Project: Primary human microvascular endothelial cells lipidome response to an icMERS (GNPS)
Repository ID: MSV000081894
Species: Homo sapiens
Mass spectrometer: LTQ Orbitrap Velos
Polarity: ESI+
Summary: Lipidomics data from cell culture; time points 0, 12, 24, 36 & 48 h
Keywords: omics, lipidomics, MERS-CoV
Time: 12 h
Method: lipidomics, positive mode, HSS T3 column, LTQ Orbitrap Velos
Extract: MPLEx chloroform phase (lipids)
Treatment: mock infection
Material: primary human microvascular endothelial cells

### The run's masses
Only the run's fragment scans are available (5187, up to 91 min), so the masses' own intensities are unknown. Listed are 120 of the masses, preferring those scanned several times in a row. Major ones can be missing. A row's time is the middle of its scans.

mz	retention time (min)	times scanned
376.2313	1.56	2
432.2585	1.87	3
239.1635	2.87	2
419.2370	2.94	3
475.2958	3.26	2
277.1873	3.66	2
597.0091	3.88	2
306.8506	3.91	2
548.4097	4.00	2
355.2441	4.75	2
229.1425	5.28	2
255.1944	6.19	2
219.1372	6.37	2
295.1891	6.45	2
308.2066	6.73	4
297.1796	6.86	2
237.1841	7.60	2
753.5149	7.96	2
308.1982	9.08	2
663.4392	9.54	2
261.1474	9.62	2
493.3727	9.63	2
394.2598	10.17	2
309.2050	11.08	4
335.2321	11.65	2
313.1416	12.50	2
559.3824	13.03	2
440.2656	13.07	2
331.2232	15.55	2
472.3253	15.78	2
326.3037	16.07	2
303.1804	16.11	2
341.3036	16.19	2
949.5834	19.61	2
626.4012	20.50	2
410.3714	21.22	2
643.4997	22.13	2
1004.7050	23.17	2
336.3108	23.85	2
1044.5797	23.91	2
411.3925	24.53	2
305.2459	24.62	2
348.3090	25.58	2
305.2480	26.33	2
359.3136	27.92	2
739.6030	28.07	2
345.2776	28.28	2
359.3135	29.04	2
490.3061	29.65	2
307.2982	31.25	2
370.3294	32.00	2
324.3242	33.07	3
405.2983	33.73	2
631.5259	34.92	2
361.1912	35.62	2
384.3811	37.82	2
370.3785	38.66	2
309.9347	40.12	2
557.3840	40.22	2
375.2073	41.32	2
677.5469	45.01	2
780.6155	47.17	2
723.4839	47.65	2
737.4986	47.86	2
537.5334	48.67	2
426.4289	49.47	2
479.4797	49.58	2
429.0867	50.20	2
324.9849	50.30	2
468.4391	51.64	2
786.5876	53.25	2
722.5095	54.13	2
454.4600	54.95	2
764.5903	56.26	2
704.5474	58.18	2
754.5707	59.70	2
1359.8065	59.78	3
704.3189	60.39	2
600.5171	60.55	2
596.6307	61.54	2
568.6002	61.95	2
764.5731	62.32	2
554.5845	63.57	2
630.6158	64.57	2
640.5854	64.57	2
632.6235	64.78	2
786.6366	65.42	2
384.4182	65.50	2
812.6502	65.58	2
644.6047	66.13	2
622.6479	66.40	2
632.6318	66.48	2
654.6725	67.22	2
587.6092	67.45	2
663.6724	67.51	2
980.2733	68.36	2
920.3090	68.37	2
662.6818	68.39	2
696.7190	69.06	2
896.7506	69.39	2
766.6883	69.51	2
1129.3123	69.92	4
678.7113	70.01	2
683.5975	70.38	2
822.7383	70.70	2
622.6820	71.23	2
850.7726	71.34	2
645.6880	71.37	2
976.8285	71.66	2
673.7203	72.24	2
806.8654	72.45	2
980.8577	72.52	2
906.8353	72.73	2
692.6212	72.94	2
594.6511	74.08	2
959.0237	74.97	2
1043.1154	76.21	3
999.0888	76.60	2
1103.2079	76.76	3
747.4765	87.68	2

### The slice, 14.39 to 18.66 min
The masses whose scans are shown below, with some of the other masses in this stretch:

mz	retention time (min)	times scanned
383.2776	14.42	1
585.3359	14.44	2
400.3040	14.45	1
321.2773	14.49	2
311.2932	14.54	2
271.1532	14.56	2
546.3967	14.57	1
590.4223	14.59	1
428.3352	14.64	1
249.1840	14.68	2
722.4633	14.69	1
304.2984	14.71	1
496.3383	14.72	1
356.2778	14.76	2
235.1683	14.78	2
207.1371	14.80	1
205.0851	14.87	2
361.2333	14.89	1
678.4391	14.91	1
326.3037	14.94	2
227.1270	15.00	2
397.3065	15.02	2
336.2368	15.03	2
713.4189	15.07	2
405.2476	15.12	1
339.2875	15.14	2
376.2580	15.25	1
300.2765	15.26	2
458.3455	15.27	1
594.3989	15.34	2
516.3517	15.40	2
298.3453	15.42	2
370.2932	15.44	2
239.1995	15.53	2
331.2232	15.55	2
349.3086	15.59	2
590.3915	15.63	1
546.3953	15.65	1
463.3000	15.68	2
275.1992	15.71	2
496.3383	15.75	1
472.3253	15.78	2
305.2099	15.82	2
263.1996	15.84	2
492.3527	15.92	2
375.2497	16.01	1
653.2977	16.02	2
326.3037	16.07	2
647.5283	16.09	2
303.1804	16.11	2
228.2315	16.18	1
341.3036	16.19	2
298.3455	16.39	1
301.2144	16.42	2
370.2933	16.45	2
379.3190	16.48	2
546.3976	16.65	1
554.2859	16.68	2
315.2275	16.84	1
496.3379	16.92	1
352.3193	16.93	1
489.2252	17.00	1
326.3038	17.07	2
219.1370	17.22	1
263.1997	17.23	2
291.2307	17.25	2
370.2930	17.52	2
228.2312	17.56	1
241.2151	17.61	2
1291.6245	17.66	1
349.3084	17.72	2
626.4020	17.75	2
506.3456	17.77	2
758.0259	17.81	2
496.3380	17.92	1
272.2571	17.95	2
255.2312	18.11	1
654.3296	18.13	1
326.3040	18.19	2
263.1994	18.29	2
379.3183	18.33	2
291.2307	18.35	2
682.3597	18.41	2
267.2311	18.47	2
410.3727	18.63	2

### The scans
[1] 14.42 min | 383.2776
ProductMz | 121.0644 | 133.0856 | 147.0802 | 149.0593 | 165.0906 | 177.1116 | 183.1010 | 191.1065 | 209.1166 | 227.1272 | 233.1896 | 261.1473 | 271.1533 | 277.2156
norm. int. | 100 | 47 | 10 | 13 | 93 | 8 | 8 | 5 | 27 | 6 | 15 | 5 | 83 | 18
[M+H]+ of C22H38O5, probably Triton X-45(n=4), CC(C)(C)CC(C)(C)c1ccc(OCCOCCOCCOCCO)cc1. Confidence 0.75.
Fragment ions:
277.2156 C18H29O2+ (*CCOCCOc1ccc(C(C)(C)CC(C)(C)C)cc1)
271.1533 C14H23O5+ (*c1ccc(OCCOCCOCCOCCO)cc1)
233.1896 C16H25O+ (*CCOc1ccc(C(C)(C)CC(C)(C)C)cc1)
227.1272 C12H19O4+ (C10H20O lost)
209.1166 C12H17O3+ (C10H22O2 lost)
191.1065 C12H15O2+
183.1010 C10H15O3+
165.0906 C10H13O2+
149.0593 C9H9O2+
147.0802 C10H11O+
121.0644 C8H9O+
Structure candidates for C22H38O5 [M+H]+, most likely first:
Triton X-45(n=4), CC(C)(C)CC(C)(C)c1ccc(OCCOCCOCCOCCO)cc1: 0.75
none of these: 0.25

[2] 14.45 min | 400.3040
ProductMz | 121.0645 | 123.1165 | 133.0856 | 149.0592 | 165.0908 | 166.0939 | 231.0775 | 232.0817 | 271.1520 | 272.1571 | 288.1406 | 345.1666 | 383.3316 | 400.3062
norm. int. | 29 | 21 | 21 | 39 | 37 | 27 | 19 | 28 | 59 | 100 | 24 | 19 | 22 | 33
Best ion formula, uncertain: C22H42NO5+.

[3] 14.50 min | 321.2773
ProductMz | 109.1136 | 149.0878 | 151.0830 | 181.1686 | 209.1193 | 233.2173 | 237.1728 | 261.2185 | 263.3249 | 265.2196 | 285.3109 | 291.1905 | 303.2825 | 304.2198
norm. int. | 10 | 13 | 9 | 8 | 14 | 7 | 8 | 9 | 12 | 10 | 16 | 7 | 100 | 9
Best ion formula, uncertain: C21H37O2+. A better scan would help confirm this. Some main peaks are unassigned, so the spectrum may be mixed.

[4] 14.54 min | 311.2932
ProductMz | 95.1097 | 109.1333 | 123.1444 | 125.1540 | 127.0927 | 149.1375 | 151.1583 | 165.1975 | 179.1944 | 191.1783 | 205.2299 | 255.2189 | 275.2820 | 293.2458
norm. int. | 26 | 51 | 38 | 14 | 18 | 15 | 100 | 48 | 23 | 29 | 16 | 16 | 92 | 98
Best ion formula, uncertain: C20H39O2+. Some main peaks are unassigned, so the spectrum may be mixed.

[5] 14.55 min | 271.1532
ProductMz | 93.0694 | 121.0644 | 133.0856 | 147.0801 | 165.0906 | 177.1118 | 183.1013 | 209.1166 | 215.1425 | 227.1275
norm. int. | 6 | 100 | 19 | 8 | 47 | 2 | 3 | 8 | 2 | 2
The ion is C14H23O5+. Confidence 1.00. Likely class: Phenol ethers.
Fragment ions:
209.1166 C12H17O3+ (C2H6O2 lost)
165.0906 C10H13O2+ (C4H10O3 lost)
147.0801 C10H11O+
133.0856 C6H13O3+ (C8H10O2 lost)
121.0644 C8H9O+ (C6H14O4 lost)
93.0694 C7H9+ (C7H14O5 lost)

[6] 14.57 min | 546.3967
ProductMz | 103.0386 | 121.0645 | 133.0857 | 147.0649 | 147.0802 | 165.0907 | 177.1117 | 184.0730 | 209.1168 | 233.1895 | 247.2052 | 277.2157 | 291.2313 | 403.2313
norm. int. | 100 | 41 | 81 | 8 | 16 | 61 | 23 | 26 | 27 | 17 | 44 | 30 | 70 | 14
[M+NH4]+ of C29H52O8; a weak lead is CCCCCCCCCc1ccc(OCCOCCOCCOCCOCCOCCOCCO)cc1 or something close to it. Confidence 0.51.
Fragment ions:
403.2313 C20H35O8+ (C9H21N lost)
291.2313 C19H31O2+
277.2157 C18H29O2+
247.2052 C17H27O+
233.1895 C16H25O+
209.1168 C12H17O3+
165.0907 C10H13O2+
147.0802 C10H11O+
147.0649 C6H11O4+
121.0645 C8H9O+
103.0386 C4H7O3+
Structure candidates for C29H52O8 [M+NH4]+, most likely first:
CCCCCCCCCc1ccc(OCCOCCOCCOCCOCCOCCOCCO)cc1: 0.21
CCCCCCC(C)(C)c1ccc(OCCOCCOCCOCCOCCOCCOCCO)cc1: 0.17
none of these: 0.62

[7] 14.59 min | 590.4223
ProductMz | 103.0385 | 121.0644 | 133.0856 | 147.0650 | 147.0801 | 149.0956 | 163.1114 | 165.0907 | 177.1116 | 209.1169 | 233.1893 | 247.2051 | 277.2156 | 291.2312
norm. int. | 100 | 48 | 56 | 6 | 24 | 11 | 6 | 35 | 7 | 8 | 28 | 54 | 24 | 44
[M+NH4]+ of C31H56O9; a weak lead is CCCCCCCCCc1ccc(OCCOCCOCCOCCOCCOCCOCCOCCO)cc1 or something close to it. Confidence 0.52.
Fragment ions:
291.2312 C19H31O2+
277.2156 C18H29O2+
247.2051 C17H27O+
233.1893 C16H25O+
209.1169 C12H17O3+
165.0907 C10H13O2+
163.1114 C11H15O+
149.0956 C10H13O+
147.0801 C10H11O+
147.0650 C6H11O4+
121.0644 C8H9O+
103.0385 C4H7O3+
Structure candidates for C31H56O9 [M+NH4]+, most likely first:
CCCCCCCCCc1ccc(OCCOCCOCCOCCOCCOCCOCCOCCO)cc1: 0.20
CCCCCCC(C)(C)c1ccc(OCCOCCOCCOCCOCCOCCOCCOCCO)cc1: 0.11
none of these: 0.69

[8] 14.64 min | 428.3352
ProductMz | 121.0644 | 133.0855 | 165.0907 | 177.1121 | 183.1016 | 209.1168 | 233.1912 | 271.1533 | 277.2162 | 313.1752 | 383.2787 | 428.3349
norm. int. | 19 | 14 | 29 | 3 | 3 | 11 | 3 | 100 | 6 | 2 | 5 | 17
Ion C24H46NO5+, likely [M+NH4]+ of C24H42O5; structure open. Confidence 0.93.
Fragment ions:
428.3349 C24H46NO5+ precursor
383.2787 C22H39O5+ (C2H7N lost)
271.1533 C14H23O5+ (C10H23N lost)
209.1168 C12H17O3+
165.0907 C10H13O2+
121.0644 C8H9O+

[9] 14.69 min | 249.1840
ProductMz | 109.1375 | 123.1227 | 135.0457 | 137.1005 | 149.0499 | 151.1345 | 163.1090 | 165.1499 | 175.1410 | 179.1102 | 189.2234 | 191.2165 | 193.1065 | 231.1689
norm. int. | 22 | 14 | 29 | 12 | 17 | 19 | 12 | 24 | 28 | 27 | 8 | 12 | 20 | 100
The ion is C16H25O2+. A better scan would help confirm this. Some main peaks are unassigned, so the spectrum may be mixed.

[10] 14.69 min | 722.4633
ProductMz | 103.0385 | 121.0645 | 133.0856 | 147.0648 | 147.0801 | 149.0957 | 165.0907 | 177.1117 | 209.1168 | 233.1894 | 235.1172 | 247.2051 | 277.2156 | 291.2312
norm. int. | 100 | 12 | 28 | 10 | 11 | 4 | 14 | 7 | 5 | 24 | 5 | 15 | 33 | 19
[M+NH4]+ of C36H64O13; best candidate, uncertain: CC(C)(C)CC(C)(C)c1ccc(OCCOCCOCCOCCOCCOCCOCCOCCOCCOCCOCC(=O)O)cc1. Confidence 0.53.
Fragment ions:
291.2312 C19H31O2+
277.2156 C18H29O2+
247.2051 C17H27O+
235.1172 C10H19O6+
233.1894 C16H25O+
209.1168 C12H17O3+
177.1117 C8H17O4+
165.0907 C10H13O2+
149.0957 C10H13O+
147.0801 C10H11O+
147.0648 C6H11O4+
133.0856 C6H13O3+
121.0645 C8H9O+
103.0385 C4H7O3+
Structure candidates for C36H64O13 [M+NH4]+, most likely first:
CC(C)(C)CC(C)(C)c1ccc(OCCOCCOCCOCCOCCOCCOCCOCCOCCOCCOCC(=O)O)cc1: 0.53
CCCCCCCCc1ccc(OCCOCCOCCOCCOCCOCCOCCOCCOCCOCCOCC(=O)O)cc1: 0.14
none of these: 0.33

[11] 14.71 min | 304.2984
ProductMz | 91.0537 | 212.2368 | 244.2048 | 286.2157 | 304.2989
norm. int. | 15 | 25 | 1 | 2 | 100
The ion is C21H38N+. Confidence 1.00.
Fragment ions:
304.2989 C21H38N+ precursor
212.2368 C14H30N+ (C7H8 lost)
91.0537 C7H7+

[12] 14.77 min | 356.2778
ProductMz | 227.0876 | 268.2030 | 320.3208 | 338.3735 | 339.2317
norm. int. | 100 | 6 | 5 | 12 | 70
The ion is C20H38NO4+. A better scan would help confirm this. Some main peaks are unassigned, so the spectrum may be mixed.

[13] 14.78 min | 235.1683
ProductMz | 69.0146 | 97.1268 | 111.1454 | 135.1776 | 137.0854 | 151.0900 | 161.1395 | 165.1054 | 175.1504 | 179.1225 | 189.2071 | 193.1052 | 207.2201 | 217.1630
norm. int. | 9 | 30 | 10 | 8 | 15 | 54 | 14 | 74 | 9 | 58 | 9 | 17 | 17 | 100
The ion is C15H23O2+. A better scan would help confirm this. Some main peaks are unassigned, so the spectrum may be mixed.

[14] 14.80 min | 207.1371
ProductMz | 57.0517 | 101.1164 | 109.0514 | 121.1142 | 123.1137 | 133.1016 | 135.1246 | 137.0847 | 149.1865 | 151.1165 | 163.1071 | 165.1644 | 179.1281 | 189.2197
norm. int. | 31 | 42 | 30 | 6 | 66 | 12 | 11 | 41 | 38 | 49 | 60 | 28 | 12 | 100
The ion is C13H19O2+. A better scan would help confirm this. Some main peaks are unassigned, so the spectrum may be mixed.

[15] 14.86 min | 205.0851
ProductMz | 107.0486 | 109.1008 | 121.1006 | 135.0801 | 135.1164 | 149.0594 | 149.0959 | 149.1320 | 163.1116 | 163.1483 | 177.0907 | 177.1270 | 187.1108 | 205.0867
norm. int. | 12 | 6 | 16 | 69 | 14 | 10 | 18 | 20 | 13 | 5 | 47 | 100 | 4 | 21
Best ion formula, uncertain: C12H13O3+. Confidence 0.71.
Fragment ions:
205.0867 C12H13O3+ precursor
177.0907 C11H13O2+ (CO lost)
149.0959 C10H13O+ (C2O2 lost)
149.0594 C9H9O2+ (C3H4O lost)
135.0801 C9H11O+ (C3H2O2 lost)
121.1006 C9H13+ (C3O3 lost)
107.0486 C7H7O+ (C5H6O2 lost)

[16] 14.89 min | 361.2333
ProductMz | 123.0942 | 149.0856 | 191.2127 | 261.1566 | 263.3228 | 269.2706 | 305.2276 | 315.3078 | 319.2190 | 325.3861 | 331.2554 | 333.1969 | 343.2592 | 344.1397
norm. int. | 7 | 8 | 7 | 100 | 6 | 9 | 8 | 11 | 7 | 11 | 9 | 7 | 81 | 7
Best ion formula, uncertain: C20H34NaO4+. Another ion of the same compound would help confirm this.

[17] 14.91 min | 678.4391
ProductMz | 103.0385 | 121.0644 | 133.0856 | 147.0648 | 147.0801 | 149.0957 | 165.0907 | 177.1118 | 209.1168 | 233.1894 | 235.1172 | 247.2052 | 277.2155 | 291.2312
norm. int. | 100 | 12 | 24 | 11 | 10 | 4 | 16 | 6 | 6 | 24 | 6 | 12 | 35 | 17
Ion C34H64NO12+, likely [M+NH4]+ of C34H60O12; structure open. Confidence 0.99.
Fragment ions:
291.2312 C19H31O2+
277.2155 C18H29O2+
247.2052 C17H27O+
235.1172 C10H19O6+
233.1894 C16H25O+
209.1168 C12H17O3+
177.1118 C8H17O4+
165.0907 C10H13O2+
147.0801 C10H11O+
147.0648 C6H11O4+
133.0856 C6H13O3+
121.0644 C8H9O+
103.0385 C4H7O3+
Structure candidates for C34H60O12 [M+NH4]+, most likely first:
CC(C)(C)CC(C)(C)c1ccc(OCCOCCOCCOCCOCCOCCOCCOCCOCCOCC(=O)O)cc1 (in silico): 0.14
CCCCCCCCc1ccc(OCCOCCOCCOCCOCCOCCOCCOCCOCCOCC(=O)O)cc1: 0.14
none of these: 0.72

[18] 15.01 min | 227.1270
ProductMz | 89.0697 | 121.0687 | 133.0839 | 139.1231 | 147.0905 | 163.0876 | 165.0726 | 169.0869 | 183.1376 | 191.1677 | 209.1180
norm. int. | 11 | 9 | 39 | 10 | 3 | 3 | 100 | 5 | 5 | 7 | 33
The ion is C12H19O4+. A better scan would help confirm this. Some main peaks are unassigned, so the spectrum may be mixed.

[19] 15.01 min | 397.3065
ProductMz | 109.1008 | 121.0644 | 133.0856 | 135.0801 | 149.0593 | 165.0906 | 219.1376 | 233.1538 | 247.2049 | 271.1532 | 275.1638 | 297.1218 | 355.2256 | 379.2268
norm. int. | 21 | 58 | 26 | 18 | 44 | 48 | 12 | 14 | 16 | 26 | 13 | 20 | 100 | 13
Fragments with one fitting formula: 135.0801 C9H11O+, 133.0856 C6H13O3+, 121.0644 C8H9O+, 109.1008 C8H13+. Commonly read as 133.0856 (polyethylene glycol unit), though other structures fit. No formula scored well. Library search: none.

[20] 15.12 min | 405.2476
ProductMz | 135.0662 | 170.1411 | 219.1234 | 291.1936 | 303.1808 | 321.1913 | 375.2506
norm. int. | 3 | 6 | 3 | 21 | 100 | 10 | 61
Formula candidates: C21H33N4O4+, score 0.32. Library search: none.

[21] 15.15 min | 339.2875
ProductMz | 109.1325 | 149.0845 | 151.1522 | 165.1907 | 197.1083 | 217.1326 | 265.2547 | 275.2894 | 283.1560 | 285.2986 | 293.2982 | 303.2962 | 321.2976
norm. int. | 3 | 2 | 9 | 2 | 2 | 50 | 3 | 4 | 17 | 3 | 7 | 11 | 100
The ion is C21H39O3+. A better scan would help confirm this. Some main peaks are unassigned, so the spectrum may be mixed.

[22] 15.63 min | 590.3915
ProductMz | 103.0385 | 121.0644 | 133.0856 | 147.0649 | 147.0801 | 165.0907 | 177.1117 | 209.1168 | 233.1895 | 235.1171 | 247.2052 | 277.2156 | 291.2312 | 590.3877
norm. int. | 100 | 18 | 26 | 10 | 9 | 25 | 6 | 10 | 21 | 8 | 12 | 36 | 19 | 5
Ion C30H56NO10+, likely [M+NH4]+ of C30H52O10; structure open. Confidence 0.98. Likely class: Benzene and substituted derivatives.
Fragment ions:
590.3877 C30H56NO10+ precursor
291.2312 C19H31O2+
277.2156 C18H29O2+
247.2052 C17H27O+
235.1171 C10H19O6+
233.1895 C16H25O+
209.1168 C12H17O3+
177.1117 C8H17O4+
165.0907 C10H13O2+
147.0801 C10H11O+
147.0649 C6H11O4+
133.0856 C6H13O3+
121.0644 C8H9O+
103.0385 C4H7O3+
Structure candidates for C30H52O10 [M+NH4]+, most likely first:
CC(C)(C)CC(C)(C)c1ccc(OCCOCCOCCOCCOCCOCCOCCOCC(=O)O)cc1 (in silico): 0.20
CCCCCCCCc1ccc(OCCOCCOCCOCCOCCOCCOCCOCC(=O)O)cc1: 0.08
none of these: 0.72

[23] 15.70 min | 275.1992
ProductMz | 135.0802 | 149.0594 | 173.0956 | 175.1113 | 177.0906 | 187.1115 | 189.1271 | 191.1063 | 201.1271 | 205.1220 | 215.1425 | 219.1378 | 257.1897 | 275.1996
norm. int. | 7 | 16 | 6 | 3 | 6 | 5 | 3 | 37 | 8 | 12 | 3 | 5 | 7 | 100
The ion is C18H27O2+. Confidence 0.99.
Fragment ions:
275.1996 C18H27O2+ precursor
257.1897 C18H25O+ (H2O lost)
219.1378 C14H19O2+ (C4H8 lost)
215.1425 C15H19O+ (C3H8O lost)
205.1220 C13H17O2+ (C5H10 lost)
201.1271 C14H17O+ (C4H10O lost)
191.1063 C12H15O2+ (C6H12 lost)
189.1271 C13H17O+ (C5H10O lost)
187.1115 C13H15O+ (C5H12O lost)
177.0906 C11H13O2+ (C7H14 lost)
175.1113 C12H15O+ (C6H12O lost)
173.0956 C12H13O+ (C6H14O lost)
149.0594 C9H9O2+ (C9H18 lost)
135.0802 C9H11O+ (C9H16O lost)

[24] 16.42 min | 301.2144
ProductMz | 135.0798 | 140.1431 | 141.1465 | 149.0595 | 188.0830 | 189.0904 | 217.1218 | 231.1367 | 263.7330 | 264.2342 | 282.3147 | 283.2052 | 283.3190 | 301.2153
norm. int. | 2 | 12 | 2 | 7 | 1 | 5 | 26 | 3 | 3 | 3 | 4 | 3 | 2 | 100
Ion C20H29O2+, likely [M+H]+ of C20H28O2; structure open. Confidence 0.91.
Fragment ions:
301.2153 C20H29O2+ precursor
283.2052 C20H27O+ (H2O lost)
231.1367 C15H19O2+ (C5H10 lost)
217.1218 C14H17O2+ (C6H12 lost)
189.0904 C12H13O2+ (C8H16 lost)
149.0595 C9H9O2+ (C11H20 lost)
135.0798 C9H11O+ (C11H18O lost)

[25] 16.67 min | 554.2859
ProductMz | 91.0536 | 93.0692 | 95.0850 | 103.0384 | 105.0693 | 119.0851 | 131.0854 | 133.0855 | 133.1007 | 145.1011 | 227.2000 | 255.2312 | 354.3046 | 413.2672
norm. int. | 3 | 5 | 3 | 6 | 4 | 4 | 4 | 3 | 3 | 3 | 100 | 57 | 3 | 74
Losses from the precursor: C2H8NO4P to 413.2672. Fragments with one fitting formula: 103.0384 C4H7O3+. No formula scored well. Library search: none.

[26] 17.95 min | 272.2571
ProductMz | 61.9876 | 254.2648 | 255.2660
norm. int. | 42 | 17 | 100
The ion is C16H34NO2+. Some main peaks are unassigned, so the spectrum may be mixed.

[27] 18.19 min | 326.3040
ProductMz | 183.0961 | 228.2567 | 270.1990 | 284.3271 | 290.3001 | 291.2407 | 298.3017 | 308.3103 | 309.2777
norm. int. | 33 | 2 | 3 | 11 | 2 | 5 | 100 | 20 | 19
The ion is C20H40NO2+. A better scan would help confirm this. Some main peaks are unassigned, so the spectrum may be mixed.

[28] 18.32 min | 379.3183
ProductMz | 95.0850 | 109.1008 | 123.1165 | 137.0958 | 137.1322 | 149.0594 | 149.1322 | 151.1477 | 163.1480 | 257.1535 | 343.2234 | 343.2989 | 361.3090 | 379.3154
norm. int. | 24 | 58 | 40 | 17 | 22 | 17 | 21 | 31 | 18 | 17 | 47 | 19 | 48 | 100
Losses from the precursor: H2O to 361.3090, 2 H2O to 343.2989. Fragments with one fitting formula: 163.1480 C12H19+, 151.1477 C11H19+, 149.1322 C11H17+, 137.1322 C10H17+, 137.0958 C9H13O+, 123.1165 C9H15+, 109.1008 C8H13+, 95.0850 C7H11+. No formula scored well. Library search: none.

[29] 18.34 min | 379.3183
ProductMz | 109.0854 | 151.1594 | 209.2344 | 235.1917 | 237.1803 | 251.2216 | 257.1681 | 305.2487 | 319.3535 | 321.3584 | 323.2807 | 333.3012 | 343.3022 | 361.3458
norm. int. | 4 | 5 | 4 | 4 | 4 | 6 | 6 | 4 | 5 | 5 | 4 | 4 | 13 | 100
The ion is C24H43O3+. A better scan would help confirm this. Some main peaks are unassigned, so the spectrum may be mixed.

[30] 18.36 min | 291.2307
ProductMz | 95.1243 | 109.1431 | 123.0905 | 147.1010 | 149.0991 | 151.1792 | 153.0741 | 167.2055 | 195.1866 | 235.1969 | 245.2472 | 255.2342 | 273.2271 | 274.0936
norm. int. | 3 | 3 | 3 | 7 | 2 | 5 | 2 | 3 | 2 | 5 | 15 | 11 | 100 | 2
Best ion formula, uncertain: C19H31O2+. Some main peaks are unassigned, so the spectrum may be mixed.

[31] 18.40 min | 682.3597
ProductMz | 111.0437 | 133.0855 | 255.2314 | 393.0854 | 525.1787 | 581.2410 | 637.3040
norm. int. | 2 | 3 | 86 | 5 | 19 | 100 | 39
Losses from the precursor: C2H7N to 637.3040. Formula candidates: C31H56NO15+, score 0.49. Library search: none.

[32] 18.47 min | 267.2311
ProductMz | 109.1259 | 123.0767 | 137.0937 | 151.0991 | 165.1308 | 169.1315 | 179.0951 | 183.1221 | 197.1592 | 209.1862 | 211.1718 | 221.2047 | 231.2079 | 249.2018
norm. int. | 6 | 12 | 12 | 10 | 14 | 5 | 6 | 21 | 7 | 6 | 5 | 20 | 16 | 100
The ion is C17H31O2+. A better scan would help confirm this. Some main peaks are unassigned, so the spectrum may be mixed.

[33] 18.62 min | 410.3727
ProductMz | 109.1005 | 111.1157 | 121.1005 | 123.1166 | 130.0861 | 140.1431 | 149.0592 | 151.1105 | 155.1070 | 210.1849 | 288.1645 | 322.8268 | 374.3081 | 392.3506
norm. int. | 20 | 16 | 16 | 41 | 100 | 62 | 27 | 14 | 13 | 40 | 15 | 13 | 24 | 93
Fragments with one fitting formula: 140.1431 C9H18N+, 130.0861 C6H12NO2+, 123.1166 C9H15+, 121.1005 C9H13+, 111.1157 C8H15+, 109.1005 C8H13+. No formula scored well. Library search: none.

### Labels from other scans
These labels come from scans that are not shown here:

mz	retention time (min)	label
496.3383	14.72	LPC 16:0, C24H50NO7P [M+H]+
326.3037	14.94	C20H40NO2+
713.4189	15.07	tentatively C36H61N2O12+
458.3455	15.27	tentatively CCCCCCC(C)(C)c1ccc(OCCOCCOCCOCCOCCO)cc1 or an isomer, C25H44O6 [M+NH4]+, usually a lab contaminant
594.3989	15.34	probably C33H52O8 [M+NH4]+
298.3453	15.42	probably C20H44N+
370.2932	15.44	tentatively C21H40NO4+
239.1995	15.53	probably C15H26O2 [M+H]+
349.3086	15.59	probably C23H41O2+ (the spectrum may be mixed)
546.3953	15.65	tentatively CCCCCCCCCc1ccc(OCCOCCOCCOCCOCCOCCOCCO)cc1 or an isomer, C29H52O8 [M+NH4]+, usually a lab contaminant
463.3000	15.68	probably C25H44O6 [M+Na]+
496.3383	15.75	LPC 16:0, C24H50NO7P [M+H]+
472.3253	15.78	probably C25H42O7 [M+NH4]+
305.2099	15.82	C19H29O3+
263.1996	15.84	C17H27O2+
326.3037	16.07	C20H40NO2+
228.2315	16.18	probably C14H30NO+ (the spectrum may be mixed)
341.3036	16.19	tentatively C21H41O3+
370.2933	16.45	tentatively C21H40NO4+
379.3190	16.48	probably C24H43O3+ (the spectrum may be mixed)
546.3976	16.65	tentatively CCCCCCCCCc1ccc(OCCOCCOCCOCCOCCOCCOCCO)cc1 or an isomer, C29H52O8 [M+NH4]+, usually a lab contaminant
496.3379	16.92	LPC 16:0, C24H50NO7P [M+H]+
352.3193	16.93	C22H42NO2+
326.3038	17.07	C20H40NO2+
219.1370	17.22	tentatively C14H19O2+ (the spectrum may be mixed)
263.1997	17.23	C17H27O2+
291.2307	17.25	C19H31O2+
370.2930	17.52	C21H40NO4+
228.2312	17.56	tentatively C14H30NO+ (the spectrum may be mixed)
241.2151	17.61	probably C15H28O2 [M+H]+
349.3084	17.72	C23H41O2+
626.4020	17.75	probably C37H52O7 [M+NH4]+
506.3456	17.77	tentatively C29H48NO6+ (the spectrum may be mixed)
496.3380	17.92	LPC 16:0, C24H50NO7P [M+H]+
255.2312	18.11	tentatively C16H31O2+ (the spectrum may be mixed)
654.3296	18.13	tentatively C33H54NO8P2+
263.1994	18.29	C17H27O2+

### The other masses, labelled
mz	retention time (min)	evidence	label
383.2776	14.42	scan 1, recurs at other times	likely Triton X-45(n=4), C22H38O5 [M+H]+, usually a lab contaminant (perhaps background, or a peak's tail)
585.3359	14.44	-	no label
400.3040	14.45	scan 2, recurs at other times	tentatively C22H42NO5+ (perhaps background, or a peak's tail)
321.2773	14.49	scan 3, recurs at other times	tentatively C21H37O2+ (the spectrum may be mixed) (perhaps background, or a peak's tail)
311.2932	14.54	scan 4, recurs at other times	tentatively C20H39O2+ (the spectrum may be mixed) (perhaps background, or a peak's tail)
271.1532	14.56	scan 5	C14H23O5+
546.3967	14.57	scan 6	tentatively CCCCCCCCCc1ccc(OCCOCCOCCOCCOCCOCCOCCO)cc1 or an isomer, C29H52O8 [M+NH4]+, usually a lab contaminant
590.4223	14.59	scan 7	tentatively CCCCCCCCCc1ccc(OCCOCCOCCOCCOCCOCCOCCOCCO)cc1 or an isomer, C31H56O9 [M+NH4]+, usually a lab contaminant
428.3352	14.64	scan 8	probably C24H42O5 [M+NH4]+
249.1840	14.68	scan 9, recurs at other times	probably C16H25O2+ (the spectrum may be mixed) (perhaps background, or a peak's tail)
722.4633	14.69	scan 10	tentatively CC(C)(C)CC(C)(C)c1ccc(OCCOCCOCCOCCOCCOCCOCCOCCOCCOCCOCC(=O)O)cc1, C36H64O13 [M+NH4]+, usually a lab contaminant
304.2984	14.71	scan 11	C21H38N+
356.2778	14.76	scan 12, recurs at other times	probably C20H38NO4+ (the spectrum may be mixed) (perhaps background, or a peak's tail)
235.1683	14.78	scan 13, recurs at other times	probably C15H23O2+ (the spectrum may be mixed) (perhaps background, or a peak's tail)
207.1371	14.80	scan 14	probably C13H19O2+ (the spectrum may be mixed)
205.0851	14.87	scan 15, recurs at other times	tentatively C12H13O3+ (perhaps background, or a peak's tail)
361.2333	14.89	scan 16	tentatively C20H34NaO4+
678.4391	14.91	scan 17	probably C34H60O12 [M+NH4]+
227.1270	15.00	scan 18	probably C12H19O4+ (the spectrum may be mixed)
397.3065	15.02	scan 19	no label
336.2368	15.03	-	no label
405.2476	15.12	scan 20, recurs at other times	no label (perhaps background, or a peak's tail)
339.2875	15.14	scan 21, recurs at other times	probably C21H39O3+ (the spectrum may be mixed) (perhaps background, or a peak's tail)
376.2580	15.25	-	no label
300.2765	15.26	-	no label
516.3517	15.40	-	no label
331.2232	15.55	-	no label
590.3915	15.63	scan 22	probably C30H52O10 [M+NH4]+
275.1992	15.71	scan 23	C18H27O2+
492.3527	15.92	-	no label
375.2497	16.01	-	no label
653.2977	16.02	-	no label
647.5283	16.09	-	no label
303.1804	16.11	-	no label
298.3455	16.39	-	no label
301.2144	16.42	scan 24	probably C20H28O2 [M+H]+
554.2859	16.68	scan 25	no label
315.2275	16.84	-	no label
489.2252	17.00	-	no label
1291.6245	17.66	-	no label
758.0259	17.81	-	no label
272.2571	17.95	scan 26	probably C16H34NO2+ (the spectrum may be mixed)
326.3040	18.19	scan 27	probably C20H40NO2+ (the spectrum may be mixed)
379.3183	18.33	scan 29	probably C24H43O3+ (the spectrum may be mixed)
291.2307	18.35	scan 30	tentatively C19H31O2+ (the spectrum may be mixed)
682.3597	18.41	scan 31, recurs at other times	no label (perhaps background, or a peak's tail)
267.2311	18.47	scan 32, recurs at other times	probably C17H31O2+ (the spectrum may be mixed) (perhaps background, or a peak's tail)
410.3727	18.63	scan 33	no label